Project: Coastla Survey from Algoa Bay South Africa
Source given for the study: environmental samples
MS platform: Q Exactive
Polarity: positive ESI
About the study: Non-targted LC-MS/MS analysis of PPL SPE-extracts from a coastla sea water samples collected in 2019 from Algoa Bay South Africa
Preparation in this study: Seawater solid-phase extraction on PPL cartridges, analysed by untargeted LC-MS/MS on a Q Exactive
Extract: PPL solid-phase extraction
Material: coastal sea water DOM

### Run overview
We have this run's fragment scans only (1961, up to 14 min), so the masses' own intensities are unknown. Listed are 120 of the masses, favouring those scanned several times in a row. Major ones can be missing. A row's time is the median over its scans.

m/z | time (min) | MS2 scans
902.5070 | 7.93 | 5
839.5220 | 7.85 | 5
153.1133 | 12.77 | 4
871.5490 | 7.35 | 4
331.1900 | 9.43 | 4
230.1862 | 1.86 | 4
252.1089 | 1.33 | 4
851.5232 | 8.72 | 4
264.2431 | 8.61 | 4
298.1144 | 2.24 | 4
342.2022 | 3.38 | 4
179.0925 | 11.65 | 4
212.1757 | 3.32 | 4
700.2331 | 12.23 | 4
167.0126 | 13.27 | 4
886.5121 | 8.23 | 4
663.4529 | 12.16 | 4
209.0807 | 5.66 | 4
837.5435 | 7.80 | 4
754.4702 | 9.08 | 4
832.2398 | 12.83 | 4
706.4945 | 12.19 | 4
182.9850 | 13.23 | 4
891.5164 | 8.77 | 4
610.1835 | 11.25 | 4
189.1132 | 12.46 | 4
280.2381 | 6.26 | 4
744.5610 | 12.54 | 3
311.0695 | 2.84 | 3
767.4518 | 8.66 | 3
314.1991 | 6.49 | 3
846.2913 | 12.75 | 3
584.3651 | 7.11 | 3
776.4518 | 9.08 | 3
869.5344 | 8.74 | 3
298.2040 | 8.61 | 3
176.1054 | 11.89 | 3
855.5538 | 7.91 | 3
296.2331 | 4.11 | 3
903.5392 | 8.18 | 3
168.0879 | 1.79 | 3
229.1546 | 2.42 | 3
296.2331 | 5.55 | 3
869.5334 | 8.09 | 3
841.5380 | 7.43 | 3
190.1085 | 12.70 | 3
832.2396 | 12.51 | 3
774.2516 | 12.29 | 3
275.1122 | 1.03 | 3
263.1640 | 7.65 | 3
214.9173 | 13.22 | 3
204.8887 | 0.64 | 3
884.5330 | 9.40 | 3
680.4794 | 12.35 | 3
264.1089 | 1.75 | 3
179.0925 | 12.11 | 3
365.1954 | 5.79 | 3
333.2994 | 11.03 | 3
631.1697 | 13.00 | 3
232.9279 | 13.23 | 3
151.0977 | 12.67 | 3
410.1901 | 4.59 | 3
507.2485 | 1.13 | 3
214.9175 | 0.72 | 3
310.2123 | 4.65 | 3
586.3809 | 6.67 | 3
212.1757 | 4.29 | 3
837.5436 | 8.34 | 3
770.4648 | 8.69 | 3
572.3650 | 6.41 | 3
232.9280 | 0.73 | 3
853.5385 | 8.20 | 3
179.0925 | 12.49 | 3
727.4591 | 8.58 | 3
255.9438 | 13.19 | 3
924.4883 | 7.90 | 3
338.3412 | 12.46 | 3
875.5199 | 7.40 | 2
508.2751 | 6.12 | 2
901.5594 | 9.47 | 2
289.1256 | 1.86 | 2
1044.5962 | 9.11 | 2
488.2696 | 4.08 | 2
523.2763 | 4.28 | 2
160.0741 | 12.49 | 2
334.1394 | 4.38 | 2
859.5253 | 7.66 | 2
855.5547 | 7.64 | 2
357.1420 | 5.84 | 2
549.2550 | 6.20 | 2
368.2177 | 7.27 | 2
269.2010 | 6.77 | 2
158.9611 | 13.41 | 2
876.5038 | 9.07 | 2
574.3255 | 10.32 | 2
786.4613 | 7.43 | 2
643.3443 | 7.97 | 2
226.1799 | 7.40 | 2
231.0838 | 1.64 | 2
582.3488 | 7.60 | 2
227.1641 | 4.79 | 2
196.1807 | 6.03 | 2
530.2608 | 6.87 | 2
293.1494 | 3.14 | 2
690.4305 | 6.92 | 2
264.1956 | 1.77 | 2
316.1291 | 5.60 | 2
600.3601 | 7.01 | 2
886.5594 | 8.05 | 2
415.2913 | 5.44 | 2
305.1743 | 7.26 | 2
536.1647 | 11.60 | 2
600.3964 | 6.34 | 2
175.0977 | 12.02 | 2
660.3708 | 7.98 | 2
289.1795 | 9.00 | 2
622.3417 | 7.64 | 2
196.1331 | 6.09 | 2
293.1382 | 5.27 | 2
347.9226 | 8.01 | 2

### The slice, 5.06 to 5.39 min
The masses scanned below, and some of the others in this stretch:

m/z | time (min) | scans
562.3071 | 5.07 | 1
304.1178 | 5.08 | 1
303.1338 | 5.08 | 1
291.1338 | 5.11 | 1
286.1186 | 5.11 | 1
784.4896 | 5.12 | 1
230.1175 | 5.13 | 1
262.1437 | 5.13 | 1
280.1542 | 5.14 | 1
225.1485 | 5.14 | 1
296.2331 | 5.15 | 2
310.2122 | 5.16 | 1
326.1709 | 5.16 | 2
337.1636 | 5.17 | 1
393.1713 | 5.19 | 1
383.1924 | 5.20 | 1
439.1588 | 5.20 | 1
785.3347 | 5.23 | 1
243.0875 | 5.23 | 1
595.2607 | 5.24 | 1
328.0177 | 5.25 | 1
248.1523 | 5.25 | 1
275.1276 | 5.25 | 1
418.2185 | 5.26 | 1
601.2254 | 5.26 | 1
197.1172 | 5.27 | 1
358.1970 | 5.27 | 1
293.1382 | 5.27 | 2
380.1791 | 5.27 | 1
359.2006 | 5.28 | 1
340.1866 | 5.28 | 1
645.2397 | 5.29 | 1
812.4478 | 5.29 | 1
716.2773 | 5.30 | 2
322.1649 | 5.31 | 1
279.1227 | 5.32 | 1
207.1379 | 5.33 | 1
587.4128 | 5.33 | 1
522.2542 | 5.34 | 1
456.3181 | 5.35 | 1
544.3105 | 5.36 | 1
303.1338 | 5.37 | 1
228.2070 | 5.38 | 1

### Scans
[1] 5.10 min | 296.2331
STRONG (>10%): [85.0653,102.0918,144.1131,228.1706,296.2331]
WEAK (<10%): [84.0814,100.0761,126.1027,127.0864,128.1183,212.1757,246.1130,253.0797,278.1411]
C16H30N3O2+; most likely C16H29N3O2 as [M+H]+. No structure assigned.
Annotated peaks: 84.0814 = C5H10N+; 85.0653 = C5H9O+; 102.0918 = C5H12NO+; 126.1027 = C6H12N3+; 127.0864 = C6H11N2O+; 128.1183 = C6H14N3+; 144.1131 = C6H14N3O+; 212.1757 = C11H22N3O+; 228.1706 = C11H22N3O2+; 296.2331 = C16H30N3O2+ precursor

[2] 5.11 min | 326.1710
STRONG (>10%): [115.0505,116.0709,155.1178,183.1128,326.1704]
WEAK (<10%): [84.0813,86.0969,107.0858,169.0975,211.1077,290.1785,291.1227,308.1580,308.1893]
Ion formula C15H24N3O5+; adduct and structure open. Class: Carboxylic acids and derivatives.
Annotated peaks: 86.0969 = C5H12N+; 115.0505 = C4H7N2O2+; 116.0709 = C5H10NO2+; 155.1178 = C8H15N2O+; 183.1128 = C9H15N2O2+; 211.1077 = C10H15N2O3+; 326.1704 = C15H24N3O5+ precursor
Chance of each structure: Glu-Val-Pro, CC(C)C(NC(=O)C(N)CCC(=O)O)C(=O)N1CCCC1C(=O)O as [M+H-H2O]+, p=0.10; CC(C)C(NC(=O)C1CCC(=O)N1)C(=O)N1CCCC1C(=O)O as [M+H]+ (in silico), p=0.07; not listed, p=0.83

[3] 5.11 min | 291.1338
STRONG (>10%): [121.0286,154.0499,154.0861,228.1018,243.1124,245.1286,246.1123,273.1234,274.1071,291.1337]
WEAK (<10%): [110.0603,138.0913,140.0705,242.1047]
C15H19N2O4+; most likely C15H18N2O4 as [M+H]+. No structure assigned.
Annotated peaks: 110.0603 = C6H8NO+; 121.0286 = C7H5O2+; 138.0913 = C8H12NO+; 140.0705 = C7H10NO2+; 154.0499 = C7H8NO3+; 154.0861 = C8H12NO2+; 228.1018 = C14H14NO2+; 242.1047 = C14H14N2O2+•; 243.1124 = C14H15N2O2+; 245.1286 = C14H17N2O2+; 246.1123 = C14H16NO3+; 273.1234 = C15H17N2O3+; 274.1071 = C15H16NO4+; 291.1337 = C15H19N2O4+ precursor

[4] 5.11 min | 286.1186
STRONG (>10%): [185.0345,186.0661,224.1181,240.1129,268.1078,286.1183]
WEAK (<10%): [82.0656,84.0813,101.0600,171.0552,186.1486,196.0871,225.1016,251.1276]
Ion formula C15H16N3O3+; adduct and structure open.
Annotated peaks: 84.0813 = C5H10N+; 101.0600 = C5H9O2+; 171.0552 = C10H7N2O+; 186.0661 = C10H8N3O+; 196.0871 = C12H10N3+; 224.1181 = C14H14N3+; 240.1129 = C14H14N3O+; 268.1078 = C15H14N3O2+; 286.1183 = C15H16N3O3+ precursor

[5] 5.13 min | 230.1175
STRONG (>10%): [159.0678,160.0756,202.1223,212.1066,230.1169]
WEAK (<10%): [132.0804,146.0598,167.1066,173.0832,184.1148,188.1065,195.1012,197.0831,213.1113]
C14H16NO2+; most likely C14H15NO2 as [M+H]+. No structure assigned.
Annotated peaks: 146.0598 = C9H8NO+; 159.0678 = C10H9NO+•; 160.0756 = C10H10NO+; 188.1065 = C12H14NO+; 202.1223 = C13H16NO+; 212.1066 = C14H14NO+; 230.1169 = C14H16NO2+ precursor

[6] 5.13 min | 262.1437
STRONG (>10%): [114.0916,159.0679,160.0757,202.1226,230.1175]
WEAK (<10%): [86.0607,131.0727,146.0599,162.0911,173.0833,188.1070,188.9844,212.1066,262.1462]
Ion formula C15H20NO3+; adduct and structure open.
Annotated peaks: 86.0607 = C4H8NO+; 114.0916 = C6H12NO+; 159.0679 = C10H9NO+•; 160.0757 = C10H10NO+; 188.1070 = C12H14NO+; 202.1226 = C13H16NO+; 212.1066 = C14H14NO+; 230.1175 = C14H16NO2+; 262.1462 = C15H20NO3+ precursor

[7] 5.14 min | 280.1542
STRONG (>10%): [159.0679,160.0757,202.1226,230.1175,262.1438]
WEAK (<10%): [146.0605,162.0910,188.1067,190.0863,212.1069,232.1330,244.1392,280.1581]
Ion formula C15H22NO4+; adduct and structure open.
Annotated peaks: 159.0679 = C10H9NO+•; 160.0757 = C10H10NO+; 188.1067 = C12H14NO+; 202.1226 = C13H16NO+; 212.1069 = C14H14NO+; 230.1175 = C14H16NO2+; 262.1438 = C15H20NO3+; 280.1581 = C15H22NO4+ precursor

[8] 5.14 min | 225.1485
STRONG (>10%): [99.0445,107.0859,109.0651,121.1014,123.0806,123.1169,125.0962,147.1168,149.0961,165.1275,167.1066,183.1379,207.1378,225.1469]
C13H21O3+; most likely C13H20O3 as [M+H]+. No structure assigned.
Annotated peaks: 99.0445 = C5H7O2+; 107.0859 = C8H11+; 109.0651 = C7H9O+; 121.1014 = C9H13+; 123.0806 = C8H11O+; 123.1169 = C9H15+; 125.0962 = C8H13O+; 147.1168 = C11H15+; 149.0961 = C10H13O+; 165.1275 = C11H17O+; 167.1066 = C10H15O2+; 183.1379 = C11H19O2+; 207.1378 = C13H19O2+; 225.1469 = C13H21O3+ precursor

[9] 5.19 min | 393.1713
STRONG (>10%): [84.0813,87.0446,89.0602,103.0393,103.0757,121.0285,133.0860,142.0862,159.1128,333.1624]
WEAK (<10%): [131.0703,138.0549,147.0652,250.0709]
Small ions: 159.1128 C7H15N2O2+, 142.0862 C7H12NO2+, 138.0549 C7H8NO2+, 133.0860 C6H13O3+, 131.0703 C6H11O3+, 103.0757 C5H11O2+, 103.0393 C4H7O3+, 89.0602 C4H9O2+, 87.0446 C4H7O2+, 84.0813 C5H10N+. Possible markers: 133.0860 (polyethylene glycol unit), 89.0602 (polyethylene glycol unit), 84.0813 (lysine or pipecolate immonium). Formula: undetermined. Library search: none.

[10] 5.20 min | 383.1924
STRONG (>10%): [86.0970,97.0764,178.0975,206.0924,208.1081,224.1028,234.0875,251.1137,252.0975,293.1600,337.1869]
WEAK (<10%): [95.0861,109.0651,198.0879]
Ion formula probably C17H27N4O6+.
Annotated peaks: 86.0970 = C5H12N+; 95.0861 = C7H11+; 97.0764 = C5H9N2+; 109.0651 = C7H9O+; 178.0975 = C9H12N3O+; 198.0879 = C8H12N3O3+; 206.0924 = C10H12N3O2+; 208.1081 = C10H14N3O2+; 224.1028 = C10H14N3O3+; 234.0875 = C11H12N3O3+; 251.1137 = C11H15N4O3+; 252.0975 = C11H14N3O4+; 337.1869 = C16H25N4O4+

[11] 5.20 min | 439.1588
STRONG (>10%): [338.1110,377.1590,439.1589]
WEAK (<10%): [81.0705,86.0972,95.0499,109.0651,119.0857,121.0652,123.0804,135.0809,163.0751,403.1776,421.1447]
Small ions: 135.0809 C9H11O+, 123.0804 C8H11O+, 121.0652 C8H9O+, 119.0857 C9H11+, 109.0651 C7H9O+, 95.0499 C6H7O+, 86.0972 C5H12N+, 81.0705 C6H9+. Ranked ion formulas (unconfirmed): C21H32BrN2O3+, score 0.21; C15H28N4O9P+, score 0.12. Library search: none.

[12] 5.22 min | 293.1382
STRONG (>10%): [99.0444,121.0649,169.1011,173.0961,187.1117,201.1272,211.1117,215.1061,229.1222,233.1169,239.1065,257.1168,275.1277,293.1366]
Ion formula C16H21O5+; adduct and structure open.
Annotated peaks: 99.0444 = C5H7O2+; 121.0649 = C8H9O+; 169.1011 = C13H13+; 173.0961 = C12H13O+; 187.1117 = C13H15O+; 201.1272 = C14H17O+; 211.1117 = C15H15O+; 229.1222 = C15H17O2+; 233.1169 = C14H17O3+; 239.1065 = C16H15O2+; 275.1277 = C16H19O4+; 293.1366 = C16H21O5+ precursor

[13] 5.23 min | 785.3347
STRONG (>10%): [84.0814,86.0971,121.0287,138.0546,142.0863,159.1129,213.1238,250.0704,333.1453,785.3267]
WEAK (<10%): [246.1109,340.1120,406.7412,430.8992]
Small ions: 159.1129 C7H15N2O2+, 142.0863 C7H12NO2+, 86.0971 C5H12N+, 84.0814 C5H10N+. Possible markers: 84.0814 (lysine or pipecolate immonium). Formula: undetermined. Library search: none.

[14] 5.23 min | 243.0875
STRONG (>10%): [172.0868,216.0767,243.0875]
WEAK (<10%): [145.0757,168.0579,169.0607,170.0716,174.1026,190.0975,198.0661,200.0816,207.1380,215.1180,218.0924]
[M+H]+, C12H10N4O2, Cc1cc2nc3nc(O)nc(O)c3nc2cc1C, lumichrome [level 2]. Compound class: Organoheterocyclic compounds > Pteridines and derivatives.
Annotated peaks: 172.0868 = C10H10N3+; 198.0661 = C11H8N3O+; 200.0816 = C11H10N3O+; 216.0767 = C11H10N3O2+; 243.0875 = C12H11N4O2+ precursor

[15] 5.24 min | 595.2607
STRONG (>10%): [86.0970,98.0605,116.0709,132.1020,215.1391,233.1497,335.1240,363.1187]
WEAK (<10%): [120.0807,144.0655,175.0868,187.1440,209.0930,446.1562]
Small ions: 144.0655 C6H10NO3+, 132.1020 C6H14NO2+, 120.0807 C8H10N+, 116.0709 C5H10NO2+, 98.0605 C5H8NO+, 86.0970 C5H12N+. Possible markers: 86.0970 (leucine or isoleucine immonium). Formula: undetermined. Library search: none.

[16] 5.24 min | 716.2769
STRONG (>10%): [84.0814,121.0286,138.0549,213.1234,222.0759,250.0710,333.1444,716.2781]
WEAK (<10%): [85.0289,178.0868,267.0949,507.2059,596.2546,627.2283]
Small ions: 138.0549 C7H8NO2+, 85.0289 C4H5O2+, 84.0814 C5H10N+. Possible markers: 84.0814 (lysine or pipecolate immonium). Ranked ion formulas (unconfirmed): C36H43N3NaO11+, score 0.19. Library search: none.

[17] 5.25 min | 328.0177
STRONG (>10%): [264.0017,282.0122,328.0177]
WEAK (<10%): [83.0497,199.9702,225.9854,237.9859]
C13H15BrNO4+; most likely C13H14BrNO4 as [M+H]+. No structure assigned.
Annotated peaks: 264.0017 = C12H11BrNO+; 282.0122 = C12H13BrNO2+; 328.0177 = C13H15BrNO4+ precursor
Chance of each structure for C13H14BrNO4 [M+H]+: 5-[[(2-bromobenzoyl)amino]methyl]oxolane-2-carboxylic acid, O=C(NCC1CCC(C(=O)O)O1)c1ccccc1Br, p=0.21; not listed, p=0.79

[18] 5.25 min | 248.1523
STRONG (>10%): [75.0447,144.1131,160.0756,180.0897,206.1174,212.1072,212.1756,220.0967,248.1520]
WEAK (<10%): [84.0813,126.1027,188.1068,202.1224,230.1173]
Losses from the precursor: HCl to 212.1756, C5H8 to 180.0897. Small ions: 144.1131 C6H14N3O+, 126.1027 C6H12N3+, 84.0813 C5H10N+. Formula: undetermined. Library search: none.

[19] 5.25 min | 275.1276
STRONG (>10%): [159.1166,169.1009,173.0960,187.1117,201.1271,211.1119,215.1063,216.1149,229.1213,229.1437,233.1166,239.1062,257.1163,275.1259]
Losses from the precursor: 2 H2O to 239.1062, C2H2O to 233.1166, C2H4O2 to 215.1063, CH2O2 + H2O to 211.1119. Formula: undetermined. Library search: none.

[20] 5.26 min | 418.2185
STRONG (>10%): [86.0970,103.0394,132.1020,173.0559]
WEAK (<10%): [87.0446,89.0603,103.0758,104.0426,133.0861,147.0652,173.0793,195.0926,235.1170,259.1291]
Small ions: 173.0559 C6H9N2O4+, 133.0861 C6H13O3+, 132.1020 C6H14NO2+, 103.0758 C5H11O2+, 103.0394 C4H7O3+, 89.0603 C4H9O2+, 87.0446 C4H7O2+, 86.0970 C5H12N+. Possible markers: 86.0970 (leucine or isoleucine immonium). Ranked ion formulas (unconfirmed): C18H32N3O8+, score 0.40. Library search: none.

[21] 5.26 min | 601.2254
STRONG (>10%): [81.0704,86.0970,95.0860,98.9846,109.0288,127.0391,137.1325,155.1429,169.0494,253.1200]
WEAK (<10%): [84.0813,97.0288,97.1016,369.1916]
Small ions: 137.1325 C10H17+, 127.0391 C6H7O3+, 109.0288 C6H5O2+, 97.1016 C7H13+, 97.0288 C5H5O2+, 95.0860 C7H11+, 86.0970 C5H12N+, 84.0813 C5H10N+, 81.0704 C6H9+. Formula: undetermined. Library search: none.

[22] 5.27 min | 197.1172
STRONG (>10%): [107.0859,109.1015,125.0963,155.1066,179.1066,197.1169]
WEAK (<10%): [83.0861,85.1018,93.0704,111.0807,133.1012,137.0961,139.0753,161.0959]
Ion formula C11H17O3+; adduct and structure open.
Annotated peaks: 83.0861 = C6H11+; 85.1018 = C6H13+; 93.0704 = C7H9+; 107.0859 = C8H11+; 109.1015 = C8H13+; 111.0807 = C7H11O+; 125.0963 = C8H13O+; 133.1012 = C10H13+; 137.0961 = C9H13O+; 139.0753 = C8H11O2+; 155.1066 = C9H15O2+; 161.0959 = C11H13O+; 179.1066 = C11H15O2+; 197.1169 = C11H17O3+ precursor

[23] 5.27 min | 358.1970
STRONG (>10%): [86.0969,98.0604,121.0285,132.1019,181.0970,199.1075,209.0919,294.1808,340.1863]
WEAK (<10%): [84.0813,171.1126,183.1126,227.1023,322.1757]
C16H28N3O6+; most likely C16H27N3O6 as [M+H]+. No structure assigned.
Annotated peaks: 84.0813 = C5H10N+; 86.0969 = C5H12N+; 98.0604 = C5H8NO+; 121.0285 = C7H5O2+; 132.1019 = C6H14NO2+; 171.1126 = C8H15N2O2+; 181.0970 = C9H13N2O2+; 183.1126 = C9H15N2O2+; 199.1075 = C9H15N2O3+; 209.0919 = C10H13N2O3+; 227.1023 = C10H15N2O4+; 294.1808 = C15H24N3O3+; 340.1863 = C16H26N3O5+

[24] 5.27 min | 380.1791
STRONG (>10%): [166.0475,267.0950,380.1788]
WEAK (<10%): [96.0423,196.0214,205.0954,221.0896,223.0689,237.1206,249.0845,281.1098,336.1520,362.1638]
Appears at about the same time as scan 23, and the two masses fit one molecule, C16H27N3O6, as [M+H]+ there and [M+Na]+ here. So this ion is probably C16H27N3NaO6+.
Annotated peaks: 166.0475 = C6H9NNaO3+; 221.0896 = C9H14N2NaO3+; 223.0689 = C8H12N2NaO4+; 249.0845 = C10H14N2NaO4+; 267.0950 = C10H16N2NaO5+; 380.1788 = C16H27N3NaO6+ precursor

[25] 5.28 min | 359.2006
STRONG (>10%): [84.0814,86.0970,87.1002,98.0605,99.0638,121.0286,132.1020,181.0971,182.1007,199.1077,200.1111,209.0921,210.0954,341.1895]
Ion formula C16H28N3O6+; adduct and structure open. What was isolated is the M+1 isotope of that ion.

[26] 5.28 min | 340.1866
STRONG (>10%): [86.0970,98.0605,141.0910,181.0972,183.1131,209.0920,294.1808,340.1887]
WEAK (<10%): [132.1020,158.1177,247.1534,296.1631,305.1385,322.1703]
Comes out with scan 23, and together they fit one molecule, C16H27N3O6, as [M+H]+ there and [M+H-H2O]+ here. The ion is then C16H26N3O5+.
Annotated peaks: 86.0970 = C5H12N+; 98.0605 = C5H8NO+; 132.1020 = C6H14NO2+; 141.0910 = C8H13O2+; 158.1177 = C8H16NO2+; 181.0972 = C9H13N2O2+; 183.1131 = C9H15N2O2+; 209.0920 = C10H13N2O3+; 340.1887 = C16H26N3O5+ precursor

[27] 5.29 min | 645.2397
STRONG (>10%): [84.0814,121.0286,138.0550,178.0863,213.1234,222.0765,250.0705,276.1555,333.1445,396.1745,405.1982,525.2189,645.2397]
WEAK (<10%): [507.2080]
Small ions: 138.0550 C7H8NO2+, 84.0814 C5H10N+. Possible markers: 84.0814 (lysine or pipecolate immonium). Formula: undetermined. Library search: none.

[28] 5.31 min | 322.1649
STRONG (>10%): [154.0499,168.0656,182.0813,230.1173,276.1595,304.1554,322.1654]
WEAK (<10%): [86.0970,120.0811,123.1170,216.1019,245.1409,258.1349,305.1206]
C17H24NO5+; most likely C17H23NO5 as [M+H]+. No structure assigned.
Annotated peaks: 86.0970 = C5H12N+; 120.0811 = C8H10N+; 123.1170 = C9H15+; 154.0499 = C7H8NO3+; 168.0656 = C8H10NO3+; 182.0813 = C9H12NO3+; 216.1019 = C13H14NO2+; 230.1173 = C14H16NO2+; 245.1409 = C15H19NO2+•; 258.1349 = C12H20NO5+; 276.1595 = C16H22NO3+; 304.1554 = C17H22NO4+; 322.1654 = C17H24NO5+ precursor

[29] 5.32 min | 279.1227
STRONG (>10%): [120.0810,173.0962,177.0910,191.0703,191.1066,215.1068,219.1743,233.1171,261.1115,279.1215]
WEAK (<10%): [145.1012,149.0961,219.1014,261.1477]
Level 3: related to the [M+H-H2O]+ ion of artemisinin, CC1CCC2C(C)C(=O)OC3OC4(C)CCC1C32OO4, with +O -H2 (+13.9793 Da). That gives C15H19O5+. The formula is firmer than the structure.
Annotated peaks: 145.1012 = C11H13+; 149.0961 = C10H13O+; 173.0962 = C12H13O+; 177.0910 = C11H13O2+; 191.0703 = C11H11O3+; 191.1066 = C12H15O2+; 215.1068 = C14H15O2+; 219.1014 = C13H15O3+; 233.1171 = C14H17O3+; 279.1215 = C15H19O5+ precursor

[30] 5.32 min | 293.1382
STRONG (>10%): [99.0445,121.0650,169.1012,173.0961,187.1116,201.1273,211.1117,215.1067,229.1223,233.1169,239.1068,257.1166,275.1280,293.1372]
Losses from the precursor: H2O to 275.1280, 3 H2O to 239.1068, C2H4O2 to 233.1169, CH2O2 + H2O to 229.1223. Small ions: 169.1012 C13H13+, 121.0650 C8H9O+, 99.0445 C5H7O2+. Formula: undetermined. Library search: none.

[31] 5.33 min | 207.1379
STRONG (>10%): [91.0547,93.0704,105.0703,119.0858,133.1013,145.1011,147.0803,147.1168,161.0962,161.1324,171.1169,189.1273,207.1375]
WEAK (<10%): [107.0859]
Ion formula C13H19O2+; adduct and structure open.
Annotated peaks: 91.0547 = C7H7+; 93.0704 = C7H9+; 105.0703 = C8H9+; 107.0859 = C8H11+; 119.0858 = C9H11+; 133.1013 = C10H13+; 145.1011 = C11H13+; 147.0803 = C10H11O+; 147.1168 = C11H15+; 161.0962 = C11H13O+; 161.1324 = C12H17+; 171.1169 = C13H15+; 189.1273 = C13H17O+; 207.1375 = C13H19O2+ precursor

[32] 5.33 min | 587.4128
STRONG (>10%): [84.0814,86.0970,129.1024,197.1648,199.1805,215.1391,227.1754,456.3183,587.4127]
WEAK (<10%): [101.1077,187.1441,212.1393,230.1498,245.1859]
C28H55N6O7+; most likely C28H54N6O7 as [M+H]+. No structure assigned. Class: Carboxylic acids and derivatives.
Annotated peaks: 84.0814 = C5H10N+; 86.0970 = C5H12N+; 101.1077 = C5H13N2+; 129.1024 = C6H13N2O+; 187.1441 = C9H19N2O2+; 197.1648 = C11H21N2O+; 199.1805 = C11H23N2O+; 212.1393 = C10H18N3O2+; 215.1391 = C10H19N2O3+; 227.1754 = C12H23N2O2+; 230.1498 = C10H20N3O3+; 245.1859 = C12H25N2O3+; 456.3183 = C22H42N5O5+; 587.4127 = C28H55N6O7+ precursor

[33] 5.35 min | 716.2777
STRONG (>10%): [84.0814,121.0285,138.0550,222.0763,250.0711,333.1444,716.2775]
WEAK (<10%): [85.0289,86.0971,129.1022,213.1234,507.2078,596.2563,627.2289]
Small ions: 138.0550 C7H8NO2+, 86.0971 C5H12N+, 84.0814 C5H10N+. Possible markers: 84.0814 (lysine or pipecolate immonium). Formula: undetermined. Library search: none.

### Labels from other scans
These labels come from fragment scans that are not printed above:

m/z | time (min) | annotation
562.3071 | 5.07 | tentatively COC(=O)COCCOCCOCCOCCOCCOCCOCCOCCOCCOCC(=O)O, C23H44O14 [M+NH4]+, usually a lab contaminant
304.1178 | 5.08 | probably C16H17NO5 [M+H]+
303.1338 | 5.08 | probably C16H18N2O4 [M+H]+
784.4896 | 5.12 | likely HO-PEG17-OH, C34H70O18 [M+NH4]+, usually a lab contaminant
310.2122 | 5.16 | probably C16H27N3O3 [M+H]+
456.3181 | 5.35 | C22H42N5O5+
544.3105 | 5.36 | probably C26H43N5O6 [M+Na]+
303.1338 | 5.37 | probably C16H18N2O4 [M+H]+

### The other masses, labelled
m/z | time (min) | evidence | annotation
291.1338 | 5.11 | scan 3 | probably C15H18N2O4 [M+H]+
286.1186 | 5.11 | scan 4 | C15H16N3O3+
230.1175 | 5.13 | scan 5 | probably C14H15NO2 [M+H]+
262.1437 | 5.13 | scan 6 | C15H20NO3+
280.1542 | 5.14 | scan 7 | C15H22NO4+
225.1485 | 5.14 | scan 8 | probably C13H20O3 [M+H]+
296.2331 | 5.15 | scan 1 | probably C16H29N3O2 [M+H]+
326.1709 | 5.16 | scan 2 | C15H24N3O5+
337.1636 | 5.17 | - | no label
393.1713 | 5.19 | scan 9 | no label
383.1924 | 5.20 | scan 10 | tentatively C17H27N4O6+
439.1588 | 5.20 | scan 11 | no label
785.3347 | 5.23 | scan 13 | no label
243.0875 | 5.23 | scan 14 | putatively lumichrome, C12H10N4O2 [M+H]+
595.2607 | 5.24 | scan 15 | no label
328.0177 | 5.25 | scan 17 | probably C13H14BrNO4 [M+H]+
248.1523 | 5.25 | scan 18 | no label
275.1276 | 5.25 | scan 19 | no label
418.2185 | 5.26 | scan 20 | no label
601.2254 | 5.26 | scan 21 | no label
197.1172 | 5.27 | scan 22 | C11H17O3+
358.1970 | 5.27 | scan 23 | probably C16H27N3O6 [M+H]+
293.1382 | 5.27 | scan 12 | C16H21O5+
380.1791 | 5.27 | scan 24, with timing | probably [M+Na]+ of the molecule that gives 358.1970 (C16H27N3O6)
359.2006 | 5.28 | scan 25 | perhaps an isotope peak of C16H28N3O6+
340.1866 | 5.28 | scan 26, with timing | probably [M+H-H2O]+ of the molecule that gives 358.1970 (C16H27N3O6)
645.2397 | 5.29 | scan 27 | no label
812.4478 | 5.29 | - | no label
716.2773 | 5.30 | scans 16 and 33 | no label
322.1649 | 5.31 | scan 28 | probably C17H23NO5 [M+H]+
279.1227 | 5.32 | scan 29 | C15H19O5+
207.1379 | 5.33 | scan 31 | C13H19O2+
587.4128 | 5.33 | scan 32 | probably C28H54N6O7 [M+H]+
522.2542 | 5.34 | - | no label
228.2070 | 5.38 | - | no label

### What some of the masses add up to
- At 5.27 min, 3 masses probably come from one molecule, C16H27N3O6: 358.1970 [M+H]+, 380.1791 [M+Na]+ and 340.1866 [M+H-H2O]+.